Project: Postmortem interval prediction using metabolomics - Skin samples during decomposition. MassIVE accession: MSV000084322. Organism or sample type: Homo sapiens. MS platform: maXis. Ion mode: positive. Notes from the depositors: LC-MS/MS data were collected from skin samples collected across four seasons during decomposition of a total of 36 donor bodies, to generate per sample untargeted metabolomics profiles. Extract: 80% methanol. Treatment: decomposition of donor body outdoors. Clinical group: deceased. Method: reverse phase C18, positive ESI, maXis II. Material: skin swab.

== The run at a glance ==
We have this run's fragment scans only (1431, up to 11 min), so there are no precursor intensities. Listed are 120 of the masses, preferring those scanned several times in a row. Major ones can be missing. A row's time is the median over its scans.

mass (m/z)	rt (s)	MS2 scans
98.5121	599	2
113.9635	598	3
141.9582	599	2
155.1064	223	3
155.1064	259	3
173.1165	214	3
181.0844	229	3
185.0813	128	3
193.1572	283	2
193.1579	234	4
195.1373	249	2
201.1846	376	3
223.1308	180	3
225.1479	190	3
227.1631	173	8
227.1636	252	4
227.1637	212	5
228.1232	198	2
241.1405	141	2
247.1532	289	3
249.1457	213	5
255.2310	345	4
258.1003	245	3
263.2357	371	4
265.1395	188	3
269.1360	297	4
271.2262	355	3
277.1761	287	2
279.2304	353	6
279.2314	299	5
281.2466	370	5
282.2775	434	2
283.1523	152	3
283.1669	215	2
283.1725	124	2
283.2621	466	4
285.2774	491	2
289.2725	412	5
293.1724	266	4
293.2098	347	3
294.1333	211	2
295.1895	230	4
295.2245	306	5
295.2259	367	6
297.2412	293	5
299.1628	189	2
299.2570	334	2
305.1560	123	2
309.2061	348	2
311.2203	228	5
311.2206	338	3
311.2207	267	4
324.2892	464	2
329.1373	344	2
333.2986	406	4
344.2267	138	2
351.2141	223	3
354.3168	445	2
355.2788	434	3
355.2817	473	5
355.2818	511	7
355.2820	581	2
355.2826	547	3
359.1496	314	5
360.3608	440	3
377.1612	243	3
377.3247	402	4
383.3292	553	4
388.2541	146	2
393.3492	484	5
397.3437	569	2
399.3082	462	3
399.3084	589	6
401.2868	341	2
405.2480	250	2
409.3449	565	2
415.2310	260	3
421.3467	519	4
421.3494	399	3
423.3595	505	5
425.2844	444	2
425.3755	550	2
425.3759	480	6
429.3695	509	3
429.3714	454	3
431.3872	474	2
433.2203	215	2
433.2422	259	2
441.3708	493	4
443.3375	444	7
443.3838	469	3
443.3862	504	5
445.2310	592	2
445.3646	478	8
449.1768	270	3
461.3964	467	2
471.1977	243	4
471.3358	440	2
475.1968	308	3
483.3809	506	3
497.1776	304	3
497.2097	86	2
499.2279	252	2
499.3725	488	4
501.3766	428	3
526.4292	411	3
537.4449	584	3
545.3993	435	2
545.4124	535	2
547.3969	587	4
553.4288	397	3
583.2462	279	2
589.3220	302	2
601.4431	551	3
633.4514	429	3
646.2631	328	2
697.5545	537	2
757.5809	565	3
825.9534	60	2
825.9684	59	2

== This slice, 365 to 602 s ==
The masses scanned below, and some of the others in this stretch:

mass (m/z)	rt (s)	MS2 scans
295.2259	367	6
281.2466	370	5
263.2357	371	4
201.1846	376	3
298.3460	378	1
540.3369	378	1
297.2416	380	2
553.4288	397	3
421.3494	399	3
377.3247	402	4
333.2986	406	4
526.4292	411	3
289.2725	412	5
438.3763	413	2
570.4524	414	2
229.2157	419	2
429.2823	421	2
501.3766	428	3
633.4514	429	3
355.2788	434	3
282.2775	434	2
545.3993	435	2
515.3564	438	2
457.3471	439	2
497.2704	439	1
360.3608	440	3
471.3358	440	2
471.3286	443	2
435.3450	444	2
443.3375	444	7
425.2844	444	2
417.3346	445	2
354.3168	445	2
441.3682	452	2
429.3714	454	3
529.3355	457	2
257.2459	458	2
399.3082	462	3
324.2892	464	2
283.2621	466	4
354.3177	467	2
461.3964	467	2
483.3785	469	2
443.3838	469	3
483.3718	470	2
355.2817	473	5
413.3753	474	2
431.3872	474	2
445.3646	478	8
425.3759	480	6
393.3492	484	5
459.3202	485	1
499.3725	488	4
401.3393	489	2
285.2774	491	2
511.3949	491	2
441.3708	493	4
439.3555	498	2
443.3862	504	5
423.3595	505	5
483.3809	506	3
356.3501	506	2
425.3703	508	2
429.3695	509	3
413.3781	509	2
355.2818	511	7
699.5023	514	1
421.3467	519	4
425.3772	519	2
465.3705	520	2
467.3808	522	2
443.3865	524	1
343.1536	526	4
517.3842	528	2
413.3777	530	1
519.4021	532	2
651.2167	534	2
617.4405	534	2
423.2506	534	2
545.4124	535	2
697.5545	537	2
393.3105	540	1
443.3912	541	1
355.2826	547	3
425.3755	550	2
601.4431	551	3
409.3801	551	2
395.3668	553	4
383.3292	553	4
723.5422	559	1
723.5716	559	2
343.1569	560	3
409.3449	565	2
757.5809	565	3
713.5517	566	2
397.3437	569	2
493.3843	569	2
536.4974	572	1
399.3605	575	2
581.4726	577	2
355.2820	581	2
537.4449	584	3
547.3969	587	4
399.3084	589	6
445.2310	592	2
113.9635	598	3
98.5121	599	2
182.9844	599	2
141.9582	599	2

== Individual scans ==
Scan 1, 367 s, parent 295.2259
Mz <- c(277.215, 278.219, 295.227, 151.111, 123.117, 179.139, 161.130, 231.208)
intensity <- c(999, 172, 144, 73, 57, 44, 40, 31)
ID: Ion C18H31O3+, likely [M+H]+ of C18H30O3; structure open.
Peak formulas, by exact mass:
m/z 295.227 precursor
m/z 277.215 C18H29O2+
m/z 151.111 C10H15O+
m/z 123.117 C9H15+

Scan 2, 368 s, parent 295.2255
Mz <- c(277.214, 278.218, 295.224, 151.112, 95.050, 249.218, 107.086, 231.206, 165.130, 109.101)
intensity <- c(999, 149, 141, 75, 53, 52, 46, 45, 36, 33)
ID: Ion C18H31O3+, likely [M+H]+ of C18H30O3; structure open.
Peak formulas, by exact mass:
m/z 295.224 precursor
m/z 277.214 C18H29O2+
m/z 151.112 C10H15O+
m/z 107.086 C8H11+
m/z 95.050 C6H7O+

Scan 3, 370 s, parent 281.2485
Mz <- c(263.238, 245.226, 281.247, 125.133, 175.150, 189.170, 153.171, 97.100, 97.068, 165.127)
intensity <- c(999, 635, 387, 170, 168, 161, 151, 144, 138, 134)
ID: Composition C18H33O2+; not identified further.
Peak formulas, by exact mass:
m/z 281.247 precursor
m/z 263.238 C18H31O+
m/z 245.226 C18H29+
m/z 165.127 C11H17O+
m/z 125.133 C9H17+
m/z 97.100 C7H13+

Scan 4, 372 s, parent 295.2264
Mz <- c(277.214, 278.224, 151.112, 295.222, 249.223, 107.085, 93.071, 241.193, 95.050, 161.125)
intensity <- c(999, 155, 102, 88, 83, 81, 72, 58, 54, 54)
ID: Ion C18H31O3+, likely [M+H]+ of C18H30O3; structure open.
Peak formulas, by exact mass:
m/z 277.214 C18H29O2+
m/z 249.223 C17H29O+
m/z 241.193 C18H25+
m/z 151.112 C10H15O+
m/z 107.085 C8H11+
m/z 95.050 C6H7O+
m/z 93.071 C7H9+

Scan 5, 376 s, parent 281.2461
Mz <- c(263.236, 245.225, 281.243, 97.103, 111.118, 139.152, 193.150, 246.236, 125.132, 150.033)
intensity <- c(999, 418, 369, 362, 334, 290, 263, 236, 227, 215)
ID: Composition C18H33O2+; not identified further.
Peak formulas, by exact mass:
m/z 263.236 C18H31O+
m/z 245.225 C18H29+
m/z 125.132 C9H17+
m/z 111.118 C8H15+
m/z 97.103 C7H13+

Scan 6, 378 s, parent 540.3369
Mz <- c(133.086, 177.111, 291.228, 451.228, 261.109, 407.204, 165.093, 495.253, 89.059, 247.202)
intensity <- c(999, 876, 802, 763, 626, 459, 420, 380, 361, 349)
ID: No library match. No confident formula. By mass alone: 89.059 C4H9O2+.

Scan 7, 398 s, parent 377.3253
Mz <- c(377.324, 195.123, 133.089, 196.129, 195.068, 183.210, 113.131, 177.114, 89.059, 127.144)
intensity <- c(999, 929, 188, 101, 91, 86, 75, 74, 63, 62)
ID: Ion C21H45O5+, likely [M+H]+ of C21H44O5; structure open. Class: Organooxygen compounds.
Candidates for C21H44O5 [M+H]+, with the chance of each:
2-[2-[2-(2-tridecoxyethoxy)ethoxy]ethoxy]ethanol, CCCCCCCCCCCCCOCCOCCOCCOCCO 0.38
1-[2-[2-[2-(2-pentoxyethoxy)ethoxy]ethoxy]ethoxy]octane, CCCCCCCCOCCOCCOCCOCCOCCCCC 0.05
1-[2-[2-[2-(2-hexoxyethoxy)ethoxy]ethoxy]ethoxy]heptane, CCCCCCCOCCOCCOCCOCCOCCCCCC 0.05
2-[2-[2-(2-tridecan-5-yloxyethoxy)ethoxy]ethoxy]ethanol, CCCCCCCCC(CCCC)OCCOCCOCCOCCO 0.04
2-[2-[2-(2-tridecan-6-yloxyethoxy)ethoxy]ethoxy]ethanol, CCCCCCCC(CCCCC)OCCOCCOCCOCCO 0.04
none of these 0.44
Peak formulas, by exact mass:
m/z 377.324 precursor
m/z 195.123 C8H19O5+
m/z 183.210 C13H27+
m/z 113.131 C8H17+

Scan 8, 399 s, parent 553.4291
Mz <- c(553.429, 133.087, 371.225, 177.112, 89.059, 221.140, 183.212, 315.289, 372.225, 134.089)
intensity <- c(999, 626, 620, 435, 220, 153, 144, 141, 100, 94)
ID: Ion C29H61O9+, likely [M+H]+ of C29H60O9; structure open. Class: Organooxygen compounds.
Candidates for C29H60O9 [M+H]+, with the chance of each:
CCCCCCCCCCCCCOCCOCCOCCOCCOCCOCCOCCOCCO 0.36
CC(C)CCCCCCCCCCOCCOCCOCCOCCOCCOCCOCCOCCO 0.05
none of these 0.59
Peak formulas, by exact mass:
m/z 553.429 precursor
m/z 371.225 C16H35O9+
m/z 315.289 C19H39O3+
m/z 221.140 C10H21O5+
m/z 183.212 C13H27+
m/z 177.112 C8H17O4+
m/z 133.087 C6H13O3+
m/z 89.059 C4H9O2+

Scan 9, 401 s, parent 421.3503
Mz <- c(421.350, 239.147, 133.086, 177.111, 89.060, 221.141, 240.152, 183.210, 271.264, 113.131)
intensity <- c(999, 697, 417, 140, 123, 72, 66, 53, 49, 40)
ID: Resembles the [M+H]+ spectrum of Laureth-5 (CCCCCCCCCCCCOCCOCCOCCOCCOCCO, m/z 407.3367); the precursor differs by +CH2. 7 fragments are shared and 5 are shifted. So [M+H]+ of C23H48O6. The formula is firmer than the structure.
Peak formulas, by exact mass:
m/z 421.350 precursor
m/z 239.147 C10H23O6+
m/z 183.210 C13H27+
m/z 113.131 C8H17+

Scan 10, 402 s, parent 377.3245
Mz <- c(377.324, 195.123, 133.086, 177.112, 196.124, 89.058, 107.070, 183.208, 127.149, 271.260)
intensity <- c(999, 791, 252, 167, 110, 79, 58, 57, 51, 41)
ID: Ion C21H45O5+, likely [M+H]+ of C21H44O5; structure open.
Candidates for C21H44O5 [M+H]+, with the chance of each:
2-[2-[2-(2-tridecoxyethoxy)ethoxy]ethoxy]ethanol, CCCCCCCCCCCCCOCCOCCOCCOCCO 0.43
2-[2-[2-[2-(11-methyldodecoxy)ethoxy]ethoxy]ethoxy]ethanol, CC(C)CCCCCCCCCCOCCOCCOCCOCCO 0.05
none of these 0.52
Peak formulas, by exact mass:
m/z 377.324 precursor
m/z 195.123 C8H19O5+
m/z 127.149 C9H19+
m/z 107.070 C4H11O3+

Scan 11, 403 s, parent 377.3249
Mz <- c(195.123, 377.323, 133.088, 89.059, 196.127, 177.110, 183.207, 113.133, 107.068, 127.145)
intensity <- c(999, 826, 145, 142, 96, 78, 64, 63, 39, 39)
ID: Ion C21H45O5+, likely [M+H]+ of C21H44O5; structure open. Class: Organooxygen compounds.
Candidates for C21H44O5 [M+H]+, with the chance of each:
2-[2-[2-(2-tridecoxyethoxy)ethoxy]ethoxy]ethanol, CCCCCCCCCCCCCOCCOCCOCCOCCO 0.43
2-[2-[2-[2-(11-methyldodecoxy)ethoxy]ethoxy]ethoxy]ethanol, CC(C)CCCCCCCCCCOCCOCCOCCOCCO 0.05
none of these 0.52
Peak formulas, by exact mass:
m/z 377.323 precursor
m/z 195.123 C8H19O5+
m/z 113.133 C8H17+

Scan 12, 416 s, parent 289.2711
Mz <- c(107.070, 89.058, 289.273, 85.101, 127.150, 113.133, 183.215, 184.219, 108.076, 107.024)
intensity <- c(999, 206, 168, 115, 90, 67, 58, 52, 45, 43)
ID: Ion C17H37O3+, likely [M+H]+ of C17H36O3; structure open.
Candidates for C17H36O3 [M+H]+, with the chance of each:
2-(2-tridecoxyethoxy)ethanol, CCCCCCCCCCCCCOCCOCCO 0.39
2-[2-(11-methyldodecoxy)ethoxy]ethanol, CC(C)CCCCCCCCCCOCCOCCO 0.04
none of these 0.57
Peak formulas, by exact mass:
m/z 289.273 precursor
m/z 113.133 C8H17+
m/z 107.070 C4H11O3+
m/z 85.101 C6H13+

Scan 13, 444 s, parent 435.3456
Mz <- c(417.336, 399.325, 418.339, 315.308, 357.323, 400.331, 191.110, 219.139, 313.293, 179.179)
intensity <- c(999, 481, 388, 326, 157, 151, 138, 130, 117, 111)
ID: Composition C27H47O4+; not identified further.
Peak formulas, by exact mass:
m/z 417.336 C27H45O3+
m/z 399.325 C27H43O2+
m/z 315.308 C23H39+
m/z 219.139 C14H19O2+
m/z 179.179 C13H23+

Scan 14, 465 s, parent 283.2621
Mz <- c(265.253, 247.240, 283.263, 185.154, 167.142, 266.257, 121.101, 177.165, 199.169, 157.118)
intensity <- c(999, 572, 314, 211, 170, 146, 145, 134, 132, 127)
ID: Composition C18H35O2+; not identified further.
Peak formulas, by exact mass:
m/z 283.263 precursor
m/z 265.253 C18H33O+
m/z 247.240 C18H31+
m/z 199.169 C12H23O2+
m/z 185.154 C11H21O2+
m/z 167.142 C11H19O+
m/z 121.101 C9H13+

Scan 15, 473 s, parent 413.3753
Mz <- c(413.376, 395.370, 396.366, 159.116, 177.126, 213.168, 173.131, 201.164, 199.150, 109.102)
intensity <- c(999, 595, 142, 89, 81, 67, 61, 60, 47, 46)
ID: Composition C29H49O+; not identified further.
Candidates for C29H48O [M+H]+, with the chance of each:
4,4-dimethyl-8,14-cholestadien-3beta-ol, CC(C)CCCC(C)C1CC=C2C3=C(CCC21C)C1(C)CCC(O)C(C)(C)C1CC3 0.14
CC(C)CCCC(C)C1CCC2(C)C3=CCC4C(C)C(O)CCC4(C)C3=CCC12C 0.03
none of these 0.83
Peak formulas, by exact mass:
m/z 413.376 precursor
m/z 395.370 C29H47+
m/z 201.164 C15H21+
m/z 199.150 C15H19+
m/z 177.126 C12H17O+
m/z 173.131 C13H17+
m/z 159.116 C12H15+
m/z 109.102 C8H13+

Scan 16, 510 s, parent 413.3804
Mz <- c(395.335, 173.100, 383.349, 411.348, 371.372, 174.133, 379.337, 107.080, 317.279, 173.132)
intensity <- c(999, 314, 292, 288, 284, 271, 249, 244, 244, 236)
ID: Tentative composition C29H49O+. This scan alone may not settle the call. Much of the strong signal is not assigned to this ion.

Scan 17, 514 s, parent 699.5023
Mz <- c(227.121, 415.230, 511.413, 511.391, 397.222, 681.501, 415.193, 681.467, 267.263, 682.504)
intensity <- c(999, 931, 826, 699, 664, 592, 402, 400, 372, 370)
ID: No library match. No confident formula.

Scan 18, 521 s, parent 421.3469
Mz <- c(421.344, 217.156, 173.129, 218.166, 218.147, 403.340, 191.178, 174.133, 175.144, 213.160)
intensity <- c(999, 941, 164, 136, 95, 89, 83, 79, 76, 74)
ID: Tentative composition C30H45O+. This scan alone may not settle the call.

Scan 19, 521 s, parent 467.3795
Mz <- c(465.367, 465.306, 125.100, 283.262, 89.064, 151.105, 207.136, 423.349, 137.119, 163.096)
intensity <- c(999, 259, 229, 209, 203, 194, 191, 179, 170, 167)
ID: Tentative composition C30H52NaO2+. This ion alone may not settle the call.

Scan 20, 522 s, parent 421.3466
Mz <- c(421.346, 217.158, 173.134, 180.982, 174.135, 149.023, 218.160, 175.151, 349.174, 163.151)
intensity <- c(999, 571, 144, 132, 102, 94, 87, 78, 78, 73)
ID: Composition C30H45O+; not identified further. This scan alone may not settle the call.

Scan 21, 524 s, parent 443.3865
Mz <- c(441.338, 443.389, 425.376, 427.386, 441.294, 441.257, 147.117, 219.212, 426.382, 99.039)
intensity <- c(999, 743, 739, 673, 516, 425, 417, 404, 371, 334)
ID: Tentative composition C30H51O2+. Much of the strong signal is not assigned to this ion.

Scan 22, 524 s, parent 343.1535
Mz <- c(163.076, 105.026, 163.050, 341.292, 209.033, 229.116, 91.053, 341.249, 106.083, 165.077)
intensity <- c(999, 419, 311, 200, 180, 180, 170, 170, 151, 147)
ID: Composition C20H23O5+; not identified further. This scan alone may not settle the call. Much of the strong signal is not assigned to this ion.

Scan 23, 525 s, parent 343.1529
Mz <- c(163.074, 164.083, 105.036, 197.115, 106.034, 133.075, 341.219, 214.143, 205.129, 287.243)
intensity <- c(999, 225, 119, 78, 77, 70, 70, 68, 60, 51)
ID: [M+H]+ of C20H22O5, probably Di(propylene glycol) dibenzoate, CC(COCC(C)OC(=O)c1ccccc1)OC(=O)c1ccccc1. This scan alone may not settle the call.
Candidates for C20H22O5 [M+H]+, with the chance of each:
Di(propylene glycol) dibenzoate, CC(COCC(C)OC(=O)c1ccccc1)OC(=O)c1ccccc1 0.76
2-(2-benzoyloxypropoxy)propyl benzoate, CC(COC(=O)c1ccccc1)OCC(C)OC(=O)c1ccccc1 0.04
3-(3-benzoyloxypropoxy)propyl benzoate, O=C(OCCCOCCCOC(=O)c1ccccc1)c1ccccc1 0.03
none of these 0.17
Peak formulas, by exact mass:
m/z 163.074 C10H11O2+ (piece *CC(C)OC(=O)c1ccccc1)

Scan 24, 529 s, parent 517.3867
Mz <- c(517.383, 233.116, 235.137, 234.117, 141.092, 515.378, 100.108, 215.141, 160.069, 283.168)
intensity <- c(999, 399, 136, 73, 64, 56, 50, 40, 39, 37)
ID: Ion C30H54NaO5+, likely [M+Na]+ of C30H54O5; structure open. This scan alone may not settle the call.
Peak formulas, by exact mass:
m/z 517.383 precursor
m/z 215.141 C13H20NaO+
m/z 141.092 C8H13O2+

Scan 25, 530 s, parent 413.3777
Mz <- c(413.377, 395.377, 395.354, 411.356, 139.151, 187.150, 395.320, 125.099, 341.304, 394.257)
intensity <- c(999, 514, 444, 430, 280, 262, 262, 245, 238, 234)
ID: Tentative composition C29H49O+. This scan alone may not settle the call. Much of the strong signal is not assigned to this ion.

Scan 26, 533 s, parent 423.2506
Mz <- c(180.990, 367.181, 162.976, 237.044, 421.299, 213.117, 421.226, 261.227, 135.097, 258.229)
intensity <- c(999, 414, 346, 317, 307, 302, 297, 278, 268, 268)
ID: Tentative composition C20H40O7P+. This scan alone may not settle the call. Much of the strong signal is not assigned to this ion.

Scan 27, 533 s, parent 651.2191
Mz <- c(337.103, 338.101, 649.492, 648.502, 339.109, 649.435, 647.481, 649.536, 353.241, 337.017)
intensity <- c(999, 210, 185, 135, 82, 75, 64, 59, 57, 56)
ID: Composition C36H36NaO10+; not identified further. This scan alone may not settle the call.

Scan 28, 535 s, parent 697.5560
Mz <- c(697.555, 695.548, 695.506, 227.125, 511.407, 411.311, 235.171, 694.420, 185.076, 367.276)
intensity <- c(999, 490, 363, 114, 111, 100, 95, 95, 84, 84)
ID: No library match. No confident formula.

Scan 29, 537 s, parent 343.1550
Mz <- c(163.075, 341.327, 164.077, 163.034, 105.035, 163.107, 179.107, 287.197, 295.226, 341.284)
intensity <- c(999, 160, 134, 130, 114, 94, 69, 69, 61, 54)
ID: [M+H]+ of C20H22O5; probably Di(propylene glycol) dibenzoate, CC(COCC(C)OC(=O)c1ccccc1)OC(=O)c1ccccc1 or a near isomer. This scan alone may not settle the call.
Candidates for C20H22O5 [M+H]+, with the chance of each:
Di(propylene glycol) dibenzoate, CC(COCC(C)OC(=O)c1ccccc1)OC(=O)c1ccccc1 0.31
2-(2-benzoyloxypropoxy)propyl benzoate, CC(COC(=O)c1ccccc1)OCC(C)OC(=O)c1ccccc1 0.09
3-(3-benzoyloxypropoxy)propyl benzoate, O=C(OCCCOCCCOC(=O)c1ccccc1)c1ccccc1 0.04
2-(1-benzoyloxypropan-2-yloxy)propyl benzoate, CC(COC(=O)c1ccccc1)OC(C)COC(=O)c1ccccc1 0.03
none of these 0.53
Peak formulas, by exact mass:
m/z 179.107 C11H15O2+
m/z 163.075 C10H11O2+
m/z 105.035 C7H5O+

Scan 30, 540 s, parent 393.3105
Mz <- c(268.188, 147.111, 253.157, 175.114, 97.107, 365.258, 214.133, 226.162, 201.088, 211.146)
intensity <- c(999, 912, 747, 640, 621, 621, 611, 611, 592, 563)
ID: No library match. No confident formula. By mass alone: 147.111 C6H15N2O2+.

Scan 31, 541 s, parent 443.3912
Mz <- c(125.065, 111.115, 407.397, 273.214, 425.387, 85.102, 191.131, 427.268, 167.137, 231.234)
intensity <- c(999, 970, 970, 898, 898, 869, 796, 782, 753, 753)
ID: Tentative composition C30H51O2+. This scan alone may not settle the call. Much of the strong signal is not assigned to this ion.

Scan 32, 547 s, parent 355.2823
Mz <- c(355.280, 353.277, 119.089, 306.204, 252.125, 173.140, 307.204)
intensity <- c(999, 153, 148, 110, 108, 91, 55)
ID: Tentative composition C21H39O4+. This scan alone may not settle the call.

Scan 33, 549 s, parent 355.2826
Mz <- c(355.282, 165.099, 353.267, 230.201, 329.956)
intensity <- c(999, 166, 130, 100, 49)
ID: Tentative composition C21H39O4+. This scan alone may not settle the call.

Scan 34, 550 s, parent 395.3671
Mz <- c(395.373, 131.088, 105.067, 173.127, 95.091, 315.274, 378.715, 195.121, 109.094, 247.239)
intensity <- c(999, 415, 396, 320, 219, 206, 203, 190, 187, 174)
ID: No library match. No confident formula.

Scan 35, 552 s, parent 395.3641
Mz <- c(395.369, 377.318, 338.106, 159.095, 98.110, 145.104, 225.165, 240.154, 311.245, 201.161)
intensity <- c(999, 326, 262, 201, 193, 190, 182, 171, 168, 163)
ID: Tentative composition C29H47+. This scan alone may not settle the call. Much of the strong signal is not assigned to this ion.

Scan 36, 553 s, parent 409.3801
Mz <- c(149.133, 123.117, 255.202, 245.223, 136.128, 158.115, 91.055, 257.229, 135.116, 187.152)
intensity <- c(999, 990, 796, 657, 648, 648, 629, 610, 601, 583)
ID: Tentative composition C30H49+. This ion alone may not settle the call.

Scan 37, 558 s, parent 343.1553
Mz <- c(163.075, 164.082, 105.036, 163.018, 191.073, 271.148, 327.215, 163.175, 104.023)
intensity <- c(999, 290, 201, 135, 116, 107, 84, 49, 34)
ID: [M+H]+ of C20H22O5, probably Di(propylene glycol) dibenzoate, CC(COCC(C)OC(=O)c1ccccc1)OC(=O)c1ccccc1. This scan alone may not settle the call.
Candidates for C20H22O5 [M+H]+, with the chance of each:
Di(propylene glycol) dibenzoate, CC(COCC(C)OC(=O)c1ccccc1)OC(=O)c1ccccc1 0.78
none of these 0.22
Peak formulas, by exact mass:
m/z 163.075 C10H11O2+ (piece *CC(C)OC(=O)c1ccccc1)

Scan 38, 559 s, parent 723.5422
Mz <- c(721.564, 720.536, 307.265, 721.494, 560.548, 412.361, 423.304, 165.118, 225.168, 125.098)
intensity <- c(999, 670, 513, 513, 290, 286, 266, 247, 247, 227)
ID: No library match. No confident formula. By mass alone: 125.098 C8H13O+.

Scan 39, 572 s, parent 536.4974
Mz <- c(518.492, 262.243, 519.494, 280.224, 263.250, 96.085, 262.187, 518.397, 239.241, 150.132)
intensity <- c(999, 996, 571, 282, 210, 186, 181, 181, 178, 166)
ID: A weak lead: Cer 34:2;O2, C34H65NO3, [M+H]+. Much of the strong signal is not assigned to this ion.

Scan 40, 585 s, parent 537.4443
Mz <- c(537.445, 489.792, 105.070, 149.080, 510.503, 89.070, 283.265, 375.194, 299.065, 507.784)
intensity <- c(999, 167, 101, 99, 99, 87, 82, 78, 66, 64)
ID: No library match. No confident formula. By mass alone: 105.070 C8H9+, 89.070 C3H9N2O+.

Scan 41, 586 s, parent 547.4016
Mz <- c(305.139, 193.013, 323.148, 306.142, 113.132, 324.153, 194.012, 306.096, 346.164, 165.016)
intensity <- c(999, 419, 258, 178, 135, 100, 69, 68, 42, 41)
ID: Ion C33H55O6+, likely [M+H]+ of C33H54O6; structure open. This scan alone may not settle the call.
Candidates for C33H54O6 [M+H]+, with the chance of each:
Tris(2-ethylhexyl)trimellitate, CCCCC(CC)COC(=O)c1ccc(C(=O)OCC(CC)CCCC)c(C(=O)OCC(CC)CCCC)c1 0.25
trioctyl benzene-1,2,4-tricarboxylate, CCCCCCCCOC(=O)c1ccc(C(=O)OCCCCCCCC)c(C(=O)OCCCCCCCC)c1 0.11
tris(2-methylheptyl) benzene-1,2,4-tricarboxylate, CCCCCC(C)COC(=O)c1ccc(C(=O)OCC(C)CCCCC)c(C(=O)OCC(C)CCCCC)c1 0.11
none of these 0.53
Peak formulas, by exact mass:
m/z 323.148 C17H23O6+
m/z 305.139 C17H21O5+
m/z 193.013 C9H5O5+
m/z 113.132 C8H17+

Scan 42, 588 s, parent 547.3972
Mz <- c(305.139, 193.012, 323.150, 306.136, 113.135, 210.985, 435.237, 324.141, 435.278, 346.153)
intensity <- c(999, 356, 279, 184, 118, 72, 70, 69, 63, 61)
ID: Ion C33H55O6+, likely [M+H]+ of C33H54O6; structure open. This scan alone may not settle the call.
Candidates for C33H54O6 [M+H]+, with the chance of each:
Tris(2-ethylhexyl)trimellitate, CCCCC(CC)COC(=O)c1ccc(C(=O)OCC(CC)CCCC)c(C(=O)OCC(CC)CCCC)c1 0.25
trioctyl benzene-1,2,4-tricarboxylate, CCCCCCCCOC(=O)c1ccc(C(=O)OCCCCCCCC)c(C(=O)OCCCCCCCC)c1 0.11
tris(2-methylheptyl) benzene-1,2,4-tricarboxylate, CCCCCC(C)COC(=O)c1ccc(C(=O)OCC(C)CCCCC)c(C(=O)OCC(C)CCCCC)c1 0.11
none of these 0.53
Peak formulas, by exact mass:
m/z 435.278 C25H39O6+
m/z 323.150 C17H23O6+
m/z 305.139 C17H21O5+
m/z 193.012 C9H5O5+

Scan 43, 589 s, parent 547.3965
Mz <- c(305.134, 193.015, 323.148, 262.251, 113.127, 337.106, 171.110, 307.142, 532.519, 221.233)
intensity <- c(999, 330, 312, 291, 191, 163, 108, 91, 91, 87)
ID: Ion C33H55O6+, likely [M+H]+ of C33H54O6; structure open. Much of the strong signal is not assigned to this ion.

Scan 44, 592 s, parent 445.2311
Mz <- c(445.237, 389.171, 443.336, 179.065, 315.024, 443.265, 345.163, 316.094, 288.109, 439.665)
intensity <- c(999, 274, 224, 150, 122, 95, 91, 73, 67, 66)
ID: Tentative composition C20H39NaO7P+. This scan alone may not settle the call.

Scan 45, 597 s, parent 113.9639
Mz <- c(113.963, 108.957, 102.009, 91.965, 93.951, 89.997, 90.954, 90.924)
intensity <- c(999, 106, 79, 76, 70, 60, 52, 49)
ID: Reads as inorganic or metal-containing ion. This scan alone may not settle the call.

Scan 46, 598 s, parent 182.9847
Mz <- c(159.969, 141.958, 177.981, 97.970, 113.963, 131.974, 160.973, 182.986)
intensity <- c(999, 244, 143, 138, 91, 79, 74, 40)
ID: Reads as inorganic or metal-containing ion.

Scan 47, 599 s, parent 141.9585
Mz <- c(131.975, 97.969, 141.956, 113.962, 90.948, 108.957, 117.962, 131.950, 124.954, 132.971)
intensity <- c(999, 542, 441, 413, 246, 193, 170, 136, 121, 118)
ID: Reads as inorganic or metal-containing ion. This scan alone may not settle the call.

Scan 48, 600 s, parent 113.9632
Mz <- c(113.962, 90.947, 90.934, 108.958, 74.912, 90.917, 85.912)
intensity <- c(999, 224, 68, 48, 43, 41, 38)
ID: Reads as iron adduct ion (FeC2H4NO+). This scan alone may not settle the call.

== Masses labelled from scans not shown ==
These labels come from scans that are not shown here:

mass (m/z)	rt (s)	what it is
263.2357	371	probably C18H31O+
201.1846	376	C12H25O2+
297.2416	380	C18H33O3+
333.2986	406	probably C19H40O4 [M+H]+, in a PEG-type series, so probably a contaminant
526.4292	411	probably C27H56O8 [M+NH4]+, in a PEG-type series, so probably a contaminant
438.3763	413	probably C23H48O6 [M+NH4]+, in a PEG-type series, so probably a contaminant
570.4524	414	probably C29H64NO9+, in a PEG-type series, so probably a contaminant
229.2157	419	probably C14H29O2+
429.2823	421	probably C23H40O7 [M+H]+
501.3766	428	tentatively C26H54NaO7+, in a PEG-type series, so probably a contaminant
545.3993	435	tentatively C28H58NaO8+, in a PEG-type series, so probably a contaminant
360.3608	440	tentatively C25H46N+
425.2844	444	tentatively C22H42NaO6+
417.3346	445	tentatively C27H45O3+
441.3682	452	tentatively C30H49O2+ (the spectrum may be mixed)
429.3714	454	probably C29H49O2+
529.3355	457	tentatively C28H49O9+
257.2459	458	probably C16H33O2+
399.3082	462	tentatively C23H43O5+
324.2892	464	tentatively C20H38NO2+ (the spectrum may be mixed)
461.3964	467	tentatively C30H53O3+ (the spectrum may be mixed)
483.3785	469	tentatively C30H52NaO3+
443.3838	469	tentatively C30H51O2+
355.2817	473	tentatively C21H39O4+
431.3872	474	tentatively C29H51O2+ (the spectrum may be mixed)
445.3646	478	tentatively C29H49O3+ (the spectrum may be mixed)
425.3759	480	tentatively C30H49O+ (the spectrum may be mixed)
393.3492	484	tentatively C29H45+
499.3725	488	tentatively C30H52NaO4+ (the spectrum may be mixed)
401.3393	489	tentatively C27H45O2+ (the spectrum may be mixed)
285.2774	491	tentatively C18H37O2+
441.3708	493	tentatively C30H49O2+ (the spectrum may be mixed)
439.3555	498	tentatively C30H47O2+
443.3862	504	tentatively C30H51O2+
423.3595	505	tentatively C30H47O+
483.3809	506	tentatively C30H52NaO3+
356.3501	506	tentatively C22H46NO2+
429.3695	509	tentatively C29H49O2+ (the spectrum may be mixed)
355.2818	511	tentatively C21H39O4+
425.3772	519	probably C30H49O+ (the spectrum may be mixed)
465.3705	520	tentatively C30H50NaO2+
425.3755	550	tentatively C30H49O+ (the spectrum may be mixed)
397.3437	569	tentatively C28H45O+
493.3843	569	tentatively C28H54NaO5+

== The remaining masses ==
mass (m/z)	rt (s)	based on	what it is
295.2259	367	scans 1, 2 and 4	probably C18H30O3 [M+H]+
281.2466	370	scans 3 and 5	C18H33O2+
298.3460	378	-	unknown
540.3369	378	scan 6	unknown
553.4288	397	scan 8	probably C29H60O9 [M+H]+, in a PEG-type series, so probably a contaminant
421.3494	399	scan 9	probably C23H48O6 [M+H]+, in a PEG-type series, so probably a contaminant
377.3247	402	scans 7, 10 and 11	probably C21H44O5 [M+H]+, in a PEG-type series, so probably a contaminant
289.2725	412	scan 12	probably C17H36O3 [M+H]+, in a PEG-type series, so probably a contaminant
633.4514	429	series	likely an ethoxylated polymer, in a series with steps of C2H4O
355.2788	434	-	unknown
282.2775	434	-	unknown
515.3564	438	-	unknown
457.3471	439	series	likely an ethoxylated polymer, in a series with steps of C2H4O
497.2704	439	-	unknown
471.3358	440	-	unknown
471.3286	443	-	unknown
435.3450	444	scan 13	C27H47O4+
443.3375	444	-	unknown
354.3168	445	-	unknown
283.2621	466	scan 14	C18H35O2+
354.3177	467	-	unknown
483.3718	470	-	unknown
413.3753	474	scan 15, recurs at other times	C29H49O+ (perhaps background, or a peak's tail)
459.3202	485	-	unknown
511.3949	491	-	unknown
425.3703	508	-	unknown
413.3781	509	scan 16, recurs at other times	tentatively C29H49O+ (the spectrum may be mixed) (perhaps background, or a peak's tail)
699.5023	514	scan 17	unknown
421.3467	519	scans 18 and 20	tentatively C30H45O+
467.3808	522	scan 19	tentatively C30H52NaO2+
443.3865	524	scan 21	tentatively C30H51O2+ (the spectrum may be mixed)
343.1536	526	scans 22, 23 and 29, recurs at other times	likely Di(propylene glycol) dibenzoate, C20H22O5 [M+H]+, usually a lab contaminant (perhaps background, or a peak's tail)
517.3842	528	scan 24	probably C30H54O5 [M+Na]+
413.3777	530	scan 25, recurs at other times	tentatively C29H49O+ (the spectrum may be mixed) (perhaps background, or a peak's tail)
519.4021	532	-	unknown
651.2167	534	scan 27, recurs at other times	probably C36H36NaO10+ (perhaps background, or a peak's tail)
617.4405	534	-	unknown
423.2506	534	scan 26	tentatively C20H40O7P+ (the spectrum may be mixed)
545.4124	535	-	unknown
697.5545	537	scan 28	unknown
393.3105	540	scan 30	unknown
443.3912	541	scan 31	tentatively C30H51O2+ (the spectrum may be mixed)
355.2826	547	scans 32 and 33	tentatively C21H39O4+
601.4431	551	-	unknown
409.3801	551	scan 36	tentatively C30H49+
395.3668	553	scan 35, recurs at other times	tentatively C29H47+ (the spectrum may be mixed) (perhaps background, or a peak's tail)
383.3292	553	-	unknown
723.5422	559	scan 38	unknown
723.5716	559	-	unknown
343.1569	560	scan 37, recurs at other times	likely Di(propylene glycol) dibenzoate, C20H22O5 [M+H]+, usually a lab contaminant (perhaps background, or a peak's tail)
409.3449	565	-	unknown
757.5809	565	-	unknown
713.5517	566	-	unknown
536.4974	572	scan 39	tentatively Cer 34:2;O2, C34H65NO3 [M+H]+ (the spectrum may be mixed)
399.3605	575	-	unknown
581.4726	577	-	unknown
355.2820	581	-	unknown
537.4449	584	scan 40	unknown
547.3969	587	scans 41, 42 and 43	probably C33H54O6 [M+H]+
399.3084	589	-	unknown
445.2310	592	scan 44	tentatively C20H39NaO7P+
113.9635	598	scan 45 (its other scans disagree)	probably an inorganic or metal-containing ion
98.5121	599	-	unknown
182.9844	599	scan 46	probably an inorganic or metal-containing ion
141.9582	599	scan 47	probably an inorganic or metal-containing ion